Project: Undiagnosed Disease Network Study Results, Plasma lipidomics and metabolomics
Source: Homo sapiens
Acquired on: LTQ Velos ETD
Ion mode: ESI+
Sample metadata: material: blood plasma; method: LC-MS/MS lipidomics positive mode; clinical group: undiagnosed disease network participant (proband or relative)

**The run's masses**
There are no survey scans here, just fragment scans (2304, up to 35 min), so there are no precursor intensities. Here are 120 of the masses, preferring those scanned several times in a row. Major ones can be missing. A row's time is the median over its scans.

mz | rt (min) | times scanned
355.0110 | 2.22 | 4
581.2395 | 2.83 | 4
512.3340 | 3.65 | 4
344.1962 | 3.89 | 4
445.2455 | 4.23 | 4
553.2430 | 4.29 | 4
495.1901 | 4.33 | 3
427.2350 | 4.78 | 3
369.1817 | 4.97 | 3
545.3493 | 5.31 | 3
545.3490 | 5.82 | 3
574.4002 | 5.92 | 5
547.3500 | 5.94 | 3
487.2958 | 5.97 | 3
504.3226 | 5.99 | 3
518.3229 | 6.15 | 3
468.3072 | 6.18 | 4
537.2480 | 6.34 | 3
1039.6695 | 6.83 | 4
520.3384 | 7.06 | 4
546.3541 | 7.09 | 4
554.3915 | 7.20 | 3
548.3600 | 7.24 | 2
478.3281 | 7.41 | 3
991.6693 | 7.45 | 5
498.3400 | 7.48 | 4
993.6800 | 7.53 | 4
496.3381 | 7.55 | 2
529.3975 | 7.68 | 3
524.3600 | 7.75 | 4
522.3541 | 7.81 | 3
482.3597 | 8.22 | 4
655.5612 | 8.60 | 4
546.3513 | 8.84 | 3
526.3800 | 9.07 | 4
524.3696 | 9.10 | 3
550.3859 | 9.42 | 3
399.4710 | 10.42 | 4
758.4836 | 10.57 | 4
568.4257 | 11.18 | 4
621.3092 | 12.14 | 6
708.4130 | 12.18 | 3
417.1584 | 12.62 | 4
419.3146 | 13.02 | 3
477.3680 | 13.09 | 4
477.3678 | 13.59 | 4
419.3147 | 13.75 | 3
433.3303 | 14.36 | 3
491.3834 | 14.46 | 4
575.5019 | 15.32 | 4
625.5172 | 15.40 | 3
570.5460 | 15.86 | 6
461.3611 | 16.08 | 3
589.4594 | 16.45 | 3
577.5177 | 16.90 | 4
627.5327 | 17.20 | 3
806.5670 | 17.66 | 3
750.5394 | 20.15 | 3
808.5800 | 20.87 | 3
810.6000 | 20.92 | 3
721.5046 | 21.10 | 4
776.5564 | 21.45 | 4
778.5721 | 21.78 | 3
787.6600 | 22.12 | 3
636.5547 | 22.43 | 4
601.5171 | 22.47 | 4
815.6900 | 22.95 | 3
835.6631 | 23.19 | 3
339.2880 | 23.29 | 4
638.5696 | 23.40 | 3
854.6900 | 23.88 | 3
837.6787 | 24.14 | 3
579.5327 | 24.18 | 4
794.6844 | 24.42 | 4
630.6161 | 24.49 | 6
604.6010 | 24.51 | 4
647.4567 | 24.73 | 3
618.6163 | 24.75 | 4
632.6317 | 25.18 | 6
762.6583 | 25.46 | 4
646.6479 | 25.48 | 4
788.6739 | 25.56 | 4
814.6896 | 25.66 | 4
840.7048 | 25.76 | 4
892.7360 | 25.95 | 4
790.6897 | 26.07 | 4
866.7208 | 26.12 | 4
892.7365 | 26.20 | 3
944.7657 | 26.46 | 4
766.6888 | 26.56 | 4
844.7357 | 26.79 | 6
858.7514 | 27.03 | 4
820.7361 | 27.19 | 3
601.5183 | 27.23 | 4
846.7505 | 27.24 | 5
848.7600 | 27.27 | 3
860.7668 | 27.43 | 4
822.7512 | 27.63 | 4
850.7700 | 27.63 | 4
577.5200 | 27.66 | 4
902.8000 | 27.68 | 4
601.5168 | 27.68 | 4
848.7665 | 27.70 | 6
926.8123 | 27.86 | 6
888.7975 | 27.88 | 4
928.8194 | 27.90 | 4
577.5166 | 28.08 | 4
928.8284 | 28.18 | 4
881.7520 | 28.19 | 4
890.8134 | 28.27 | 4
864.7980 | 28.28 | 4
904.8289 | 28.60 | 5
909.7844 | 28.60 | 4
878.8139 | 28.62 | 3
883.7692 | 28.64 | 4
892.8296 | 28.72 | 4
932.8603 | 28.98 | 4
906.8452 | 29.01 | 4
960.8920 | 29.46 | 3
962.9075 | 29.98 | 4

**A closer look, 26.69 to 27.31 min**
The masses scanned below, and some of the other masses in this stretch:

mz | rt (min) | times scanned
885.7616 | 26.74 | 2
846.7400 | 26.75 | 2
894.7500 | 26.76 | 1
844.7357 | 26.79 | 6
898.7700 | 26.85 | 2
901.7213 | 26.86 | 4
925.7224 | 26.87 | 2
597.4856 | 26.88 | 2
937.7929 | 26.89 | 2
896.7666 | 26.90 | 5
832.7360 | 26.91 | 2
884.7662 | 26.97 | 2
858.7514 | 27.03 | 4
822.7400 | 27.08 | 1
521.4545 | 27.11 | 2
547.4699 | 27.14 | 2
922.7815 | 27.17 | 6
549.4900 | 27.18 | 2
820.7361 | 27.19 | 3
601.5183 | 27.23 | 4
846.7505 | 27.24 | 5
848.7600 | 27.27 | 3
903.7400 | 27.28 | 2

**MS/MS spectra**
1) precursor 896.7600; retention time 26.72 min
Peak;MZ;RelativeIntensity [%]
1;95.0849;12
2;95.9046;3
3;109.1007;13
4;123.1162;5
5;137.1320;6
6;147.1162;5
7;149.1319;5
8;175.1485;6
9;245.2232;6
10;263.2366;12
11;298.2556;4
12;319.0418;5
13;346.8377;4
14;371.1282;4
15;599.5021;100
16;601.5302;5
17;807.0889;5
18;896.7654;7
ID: Ion formula probably C57H100NO6+.

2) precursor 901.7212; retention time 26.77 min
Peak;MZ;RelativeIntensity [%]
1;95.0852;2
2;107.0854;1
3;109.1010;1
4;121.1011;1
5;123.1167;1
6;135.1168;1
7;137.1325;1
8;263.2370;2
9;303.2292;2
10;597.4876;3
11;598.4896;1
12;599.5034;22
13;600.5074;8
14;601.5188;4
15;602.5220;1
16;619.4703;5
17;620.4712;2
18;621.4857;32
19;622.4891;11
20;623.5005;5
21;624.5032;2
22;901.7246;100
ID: Ion formula probably C57H98NaO6+.
Annotated peaks:
95.0852 C7H11+
263.2370 C18H31O+
303.2292 C18H32NaO2+
597.4876 C39H65O4+
599.5034 C39H67O4+
601.5188 C39H69O4+
901.7246 C57H98NaO6+ (precursor)

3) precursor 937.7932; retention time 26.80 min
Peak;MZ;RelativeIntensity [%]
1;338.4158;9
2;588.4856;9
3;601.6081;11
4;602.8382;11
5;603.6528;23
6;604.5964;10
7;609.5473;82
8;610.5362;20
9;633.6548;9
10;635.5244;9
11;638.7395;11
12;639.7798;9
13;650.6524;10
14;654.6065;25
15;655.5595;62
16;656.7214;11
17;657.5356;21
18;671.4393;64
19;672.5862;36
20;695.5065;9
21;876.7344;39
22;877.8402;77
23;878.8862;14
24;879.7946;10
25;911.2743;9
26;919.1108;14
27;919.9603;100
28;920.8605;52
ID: Ion formula probably C59H105N2O6+. Another ion of the same compound would help confirm this.

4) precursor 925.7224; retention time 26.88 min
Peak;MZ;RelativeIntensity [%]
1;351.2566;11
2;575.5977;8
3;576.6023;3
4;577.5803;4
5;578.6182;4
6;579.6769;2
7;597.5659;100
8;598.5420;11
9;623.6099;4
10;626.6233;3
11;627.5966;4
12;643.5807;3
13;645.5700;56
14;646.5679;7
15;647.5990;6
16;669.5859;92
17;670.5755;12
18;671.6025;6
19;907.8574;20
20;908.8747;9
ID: The ion is C59H98NaO6+. A better scan would help confirm this.

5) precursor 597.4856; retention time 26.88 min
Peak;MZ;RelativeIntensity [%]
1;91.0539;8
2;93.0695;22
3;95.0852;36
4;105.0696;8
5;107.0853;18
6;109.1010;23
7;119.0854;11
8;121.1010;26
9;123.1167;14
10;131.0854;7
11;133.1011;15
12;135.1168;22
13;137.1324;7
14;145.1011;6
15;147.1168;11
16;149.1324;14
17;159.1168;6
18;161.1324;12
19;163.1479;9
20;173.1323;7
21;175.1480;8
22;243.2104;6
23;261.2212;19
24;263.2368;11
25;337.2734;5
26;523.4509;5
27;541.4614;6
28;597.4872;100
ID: The ion is C39H65O4+. Estimated probability 0.99. Likely class: Glycerolipids.
Annotated peaks:
91.0539 C7H7+
93.0695 C7H9+
95.0852 C7H11+
105.0696 C8H9+
107.0853 C8H11+
109.1010 C8H13+
119.0854 C9H11+
121.1010 C9H13+
123.1167 C9H15+
131.0854 C10H11+
133.1011 C10H13+
135.1168 C10H15+
137.1324 C10H17+
145.1011 C11H13+
147.1168 C11H15+
149.1324 C11H17+
159.1168 C12H15+
161.1324 C12H17+
163.1479 C12H19+
173.1323 C13H17+
175.1480 C13H19+
243.2104 C18H27+
261.2212 C18H29O+
263.2368 C18H31O+
337.2734 C21H37O3+
523.4509 C36H59O2+ loss of C3H6O2
541.4614 C36H61O3+ loss of C3H4O
597.4872 C39H65O4+ (precursor)

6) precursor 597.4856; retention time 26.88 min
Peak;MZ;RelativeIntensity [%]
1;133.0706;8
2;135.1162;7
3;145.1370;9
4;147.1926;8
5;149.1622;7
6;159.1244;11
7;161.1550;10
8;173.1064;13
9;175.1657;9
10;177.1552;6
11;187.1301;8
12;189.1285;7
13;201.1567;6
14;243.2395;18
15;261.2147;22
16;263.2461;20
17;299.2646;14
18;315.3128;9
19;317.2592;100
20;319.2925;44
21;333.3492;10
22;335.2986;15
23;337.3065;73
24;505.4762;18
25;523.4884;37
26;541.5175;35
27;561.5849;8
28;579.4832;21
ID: Ion formula probably C39H65O4+. A better scan would help confirm this. Much of the strong signal is not assigned to this ion.

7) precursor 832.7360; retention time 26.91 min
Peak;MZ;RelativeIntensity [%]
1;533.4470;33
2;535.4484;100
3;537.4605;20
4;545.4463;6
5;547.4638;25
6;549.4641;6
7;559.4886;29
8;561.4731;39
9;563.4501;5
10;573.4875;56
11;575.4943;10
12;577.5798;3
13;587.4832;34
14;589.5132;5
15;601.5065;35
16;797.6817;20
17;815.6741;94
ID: The ion is C52H98NO6+. Much of the strong signal is not assigned to this ion.

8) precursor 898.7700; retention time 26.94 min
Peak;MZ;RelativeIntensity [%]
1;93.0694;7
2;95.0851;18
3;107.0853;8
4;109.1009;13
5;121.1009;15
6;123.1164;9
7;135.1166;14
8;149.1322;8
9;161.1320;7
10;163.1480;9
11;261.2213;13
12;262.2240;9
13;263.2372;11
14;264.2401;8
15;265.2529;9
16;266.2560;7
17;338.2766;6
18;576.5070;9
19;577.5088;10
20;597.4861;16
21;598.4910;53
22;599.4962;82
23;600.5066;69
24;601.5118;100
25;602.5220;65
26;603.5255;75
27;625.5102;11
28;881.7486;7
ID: Ion formula probably C57H102NO6+. The selected precursor is its M+2 isotope peak.

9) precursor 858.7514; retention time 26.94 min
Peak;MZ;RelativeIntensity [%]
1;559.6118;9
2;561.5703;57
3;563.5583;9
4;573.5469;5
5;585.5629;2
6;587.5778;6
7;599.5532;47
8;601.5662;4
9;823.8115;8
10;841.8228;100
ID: Ion formula probably C54H100NO6+.

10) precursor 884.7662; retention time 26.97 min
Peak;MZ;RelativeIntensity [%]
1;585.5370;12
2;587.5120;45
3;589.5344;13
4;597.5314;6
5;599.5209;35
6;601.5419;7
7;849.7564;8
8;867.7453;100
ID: The ion is C56H102NO6+. Estimated probability 0.96. Likely class: Glycerolipids.
Annotated peaks:
599.5209 C36H71O6+
867.7453 C56H99O6+ loss of NH3

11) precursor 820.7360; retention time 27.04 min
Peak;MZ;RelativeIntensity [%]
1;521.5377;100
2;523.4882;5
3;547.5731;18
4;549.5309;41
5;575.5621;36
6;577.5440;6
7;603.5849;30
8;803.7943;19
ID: Ion formula probably C51H98NO6+. A better scan would help confirm this.

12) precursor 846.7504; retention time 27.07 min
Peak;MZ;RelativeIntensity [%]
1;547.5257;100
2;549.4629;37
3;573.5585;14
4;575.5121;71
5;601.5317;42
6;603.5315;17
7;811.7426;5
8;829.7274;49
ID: Ion formula probably C53H100NO6+.

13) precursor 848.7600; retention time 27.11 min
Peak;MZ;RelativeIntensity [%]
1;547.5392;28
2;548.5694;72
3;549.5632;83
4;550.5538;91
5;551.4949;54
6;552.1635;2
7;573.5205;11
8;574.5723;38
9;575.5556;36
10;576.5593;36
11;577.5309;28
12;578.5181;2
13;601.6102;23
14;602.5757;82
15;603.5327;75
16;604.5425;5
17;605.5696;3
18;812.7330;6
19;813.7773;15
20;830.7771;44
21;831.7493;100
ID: Ion formula probably C53H100NO6+. The selected precursor is its M+2 isotope peak.

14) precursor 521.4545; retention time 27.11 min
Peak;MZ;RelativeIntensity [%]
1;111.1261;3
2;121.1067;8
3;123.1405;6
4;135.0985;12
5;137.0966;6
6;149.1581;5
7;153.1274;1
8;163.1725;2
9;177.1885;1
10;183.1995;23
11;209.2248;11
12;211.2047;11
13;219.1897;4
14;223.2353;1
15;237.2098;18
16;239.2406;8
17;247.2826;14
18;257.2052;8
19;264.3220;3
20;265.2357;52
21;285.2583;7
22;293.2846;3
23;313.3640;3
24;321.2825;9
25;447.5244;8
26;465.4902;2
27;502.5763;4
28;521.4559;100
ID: The ion is C33H61O4+. A better scan would help confirm this.

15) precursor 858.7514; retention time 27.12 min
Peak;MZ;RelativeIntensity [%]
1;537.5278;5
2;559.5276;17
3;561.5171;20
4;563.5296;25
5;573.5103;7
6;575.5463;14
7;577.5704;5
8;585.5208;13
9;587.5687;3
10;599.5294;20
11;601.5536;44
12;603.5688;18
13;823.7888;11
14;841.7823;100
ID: Ion formula probably C54H100NO6+.

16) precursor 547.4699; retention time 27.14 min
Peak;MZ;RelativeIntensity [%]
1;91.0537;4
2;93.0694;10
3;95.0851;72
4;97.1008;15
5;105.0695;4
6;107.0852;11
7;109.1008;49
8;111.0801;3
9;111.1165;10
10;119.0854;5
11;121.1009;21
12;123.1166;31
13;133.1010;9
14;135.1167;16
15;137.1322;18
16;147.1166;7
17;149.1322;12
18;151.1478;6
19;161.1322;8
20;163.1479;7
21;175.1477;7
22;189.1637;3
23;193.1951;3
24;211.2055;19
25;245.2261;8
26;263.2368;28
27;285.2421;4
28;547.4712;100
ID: The ion is C35H63O4+. Estimated probability 0.97. Likely class: Glycerolipids.
Annotated peaks:
91.0537 C7H7+
93.0694 C7H9+
95.0851 C7H11+
97.1008 C7H13+
105.0695 C8H9+
107.0852 C8H11+
109.1008 C8H13+
111.0801 C7H11O+
111.1165 C8H15+
119.0854 C9H11+
121.1009 C9H13+
123.1166 C9H15+
133.1010 C10H13+
135.1167 C10H15+
137.1322 C10H17+
147.1166 C11H15+
149.1322 C11H17+
151.1478 C11H19+
161.1322 C12H17+
163.1479 C12H19+
175.1477 C13H19+
193.1951 C14H25+
211.2055 C14H27O+
245.2261 C18H29+
263.2368 C18H31O+
285.2421 C17H33O3+
547.4712 C35H63O4+ (precursor)

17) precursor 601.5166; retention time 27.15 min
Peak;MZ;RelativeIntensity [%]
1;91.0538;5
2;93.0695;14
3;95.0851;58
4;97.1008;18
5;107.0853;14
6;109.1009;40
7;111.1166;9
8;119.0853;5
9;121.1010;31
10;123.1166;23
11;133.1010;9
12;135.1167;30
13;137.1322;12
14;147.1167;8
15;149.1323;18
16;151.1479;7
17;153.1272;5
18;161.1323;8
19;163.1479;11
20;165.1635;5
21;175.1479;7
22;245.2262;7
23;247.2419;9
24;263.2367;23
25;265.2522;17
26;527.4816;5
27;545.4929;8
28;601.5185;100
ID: Ion formula probably C39H69O4+. Estimated probability 0.85.
Annotated peaks:
91.0538 C7H7+
93.0695 C7H9+
95.0851 C7H11+
97.1008 C7H13+
107.0853 C8H11+
109.1009 C8H13+
111.1166 C8H15+
119.0853 C9H11+
121.1010 C9H13+
123.1166 C9H15+
133.1010 C10H13+
135.1167 C10H15+
137.1322 C10H17+
147.1167 C11H15+
149.1323 C11H17+
151.1479 C11H19+
153.1272 C10H17O+
161.1323 C12H17+
163.1479 C12H19+
165.1635 C12H21+
175.1479 C13H19+
245.2262 C18H29+
247.2419 C18H31+
263.2367 C18H31O+
265.2522 C18H33O+
527.4816 C36H63O2+ loss of C3H6O2
545.4929 C36H65O3+ loss of C3H4O
601.5185 C39H69O4+ (precursor)

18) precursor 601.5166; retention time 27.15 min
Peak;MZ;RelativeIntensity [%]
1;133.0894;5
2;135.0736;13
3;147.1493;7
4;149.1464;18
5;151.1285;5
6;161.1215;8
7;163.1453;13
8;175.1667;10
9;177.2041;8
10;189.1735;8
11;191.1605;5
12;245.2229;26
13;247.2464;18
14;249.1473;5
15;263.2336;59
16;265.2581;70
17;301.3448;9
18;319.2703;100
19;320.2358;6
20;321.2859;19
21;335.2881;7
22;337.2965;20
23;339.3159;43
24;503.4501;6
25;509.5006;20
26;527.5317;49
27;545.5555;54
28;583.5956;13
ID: Ion formula probably C39H69O4+. Much of the strong signal is not assigned to this ion.

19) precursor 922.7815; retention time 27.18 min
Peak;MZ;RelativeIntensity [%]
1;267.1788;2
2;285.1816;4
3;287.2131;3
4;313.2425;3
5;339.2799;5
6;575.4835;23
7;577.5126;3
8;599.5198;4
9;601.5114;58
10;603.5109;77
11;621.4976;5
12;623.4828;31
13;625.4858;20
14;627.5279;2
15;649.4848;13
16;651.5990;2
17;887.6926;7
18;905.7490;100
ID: The ion is C59H104NO6+.

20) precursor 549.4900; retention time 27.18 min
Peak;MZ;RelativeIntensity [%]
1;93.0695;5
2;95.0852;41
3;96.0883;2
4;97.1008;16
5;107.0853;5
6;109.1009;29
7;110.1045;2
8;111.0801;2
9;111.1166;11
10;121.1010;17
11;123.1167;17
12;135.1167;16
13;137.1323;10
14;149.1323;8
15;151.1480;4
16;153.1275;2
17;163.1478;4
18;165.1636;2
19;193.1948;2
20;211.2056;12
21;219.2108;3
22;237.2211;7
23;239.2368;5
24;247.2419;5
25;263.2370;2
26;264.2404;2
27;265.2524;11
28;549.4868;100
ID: Low-mass fragments fit 165.1636 C12H21+, 163.1478 C12H19+, 153.1275 C10H17O+, 151.1480 C11H19+, 149.1323 C11H17+, 137.1323 C10H17+, 135.1167 C10H15+, 123.1167 C9H15+, 121.1010 C9H13+, 111.1166 C8H15+, 111.0801 C7H11O+, 109.1009 C8H13+, 107.0853 C8H11+, 97.1008 C7H13+, 95.0852 C7H11+, 93.0695 C7H9+. No confident formula. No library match.

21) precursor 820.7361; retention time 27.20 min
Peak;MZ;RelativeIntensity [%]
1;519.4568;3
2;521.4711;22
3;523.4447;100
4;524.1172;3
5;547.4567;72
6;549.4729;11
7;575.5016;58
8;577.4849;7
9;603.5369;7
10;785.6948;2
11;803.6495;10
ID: The ion is C51H98NO6+. Estimated probability 0.97. Likely class: Glycerolipids. A better scan would help confirm this.
Annotated peaks:
547.4567 C34H61NO4+•
549.4729 C34H63NO4+•
575.5016 C37H67O4+

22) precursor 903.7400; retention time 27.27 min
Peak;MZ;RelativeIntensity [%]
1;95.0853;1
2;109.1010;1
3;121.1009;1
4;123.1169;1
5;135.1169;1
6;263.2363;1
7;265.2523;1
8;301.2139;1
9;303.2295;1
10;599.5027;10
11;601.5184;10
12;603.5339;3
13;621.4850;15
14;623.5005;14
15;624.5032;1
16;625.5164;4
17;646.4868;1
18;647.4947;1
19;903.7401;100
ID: C57H100NaO6+; most likely C57H100O6 as [M+Na]+. No structure assigned. Estimated probability 0.98. Likely class: Glycerolipids.
Annotated peaks:
95.0853 C7H11+
109.1010 C8H13+
121.1009 C9H13+
123.1169 C9H15+
135.1169 C10H15+
263.2363 C18H31O+
265.2523 C18H33O+
303.2295 C18H32NaO2+
599.5027 C39H67O4+
601.5184 C39H69O4+
903.7401 C57H100NaO6+ (precursor)

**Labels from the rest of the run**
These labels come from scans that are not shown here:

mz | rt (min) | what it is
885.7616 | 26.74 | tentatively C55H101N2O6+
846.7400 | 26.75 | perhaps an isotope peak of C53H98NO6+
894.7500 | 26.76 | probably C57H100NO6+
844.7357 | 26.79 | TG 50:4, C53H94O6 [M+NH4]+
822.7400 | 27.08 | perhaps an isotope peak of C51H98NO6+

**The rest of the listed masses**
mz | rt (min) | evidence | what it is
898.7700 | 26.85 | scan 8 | perhaps an isotope peak of C57H102NO6+
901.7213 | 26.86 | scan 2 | tentatively C57H98NaO6+
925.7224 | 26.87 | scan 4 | probably C59H98NaO6+
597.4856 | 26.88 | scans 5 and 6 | C39H65O4+
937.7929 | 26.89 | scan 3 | tentatively C59H105N2O6+
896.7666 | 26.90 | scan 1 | perhaps an isotope peak of C57H100NO6+
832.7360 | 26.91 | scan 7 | probably C52H98NO6+ (the spectrum may be mixed)
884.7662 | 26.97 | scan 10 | C56H102NO6+
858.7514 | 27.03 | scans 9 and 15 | tentatively C54H100NO6+
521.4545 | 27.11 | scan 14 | probably C33H61O4+
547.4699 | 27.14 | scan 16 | C35H63O4+
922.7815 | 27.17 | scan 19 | probably C59H104NO6+
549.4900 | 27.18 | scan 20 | unassigned
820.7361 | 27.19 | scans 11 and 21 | tentatively C51H98NO6+
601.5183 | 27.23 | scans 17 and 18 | tentatively C39H69O4+
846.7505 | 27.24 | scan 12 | tentatively C53H100NO6+
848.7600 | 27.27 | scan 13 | perhaps an isotope peak of C53H100NO6+
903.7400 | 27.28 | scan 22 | probably C57H100O6 [M+Na]+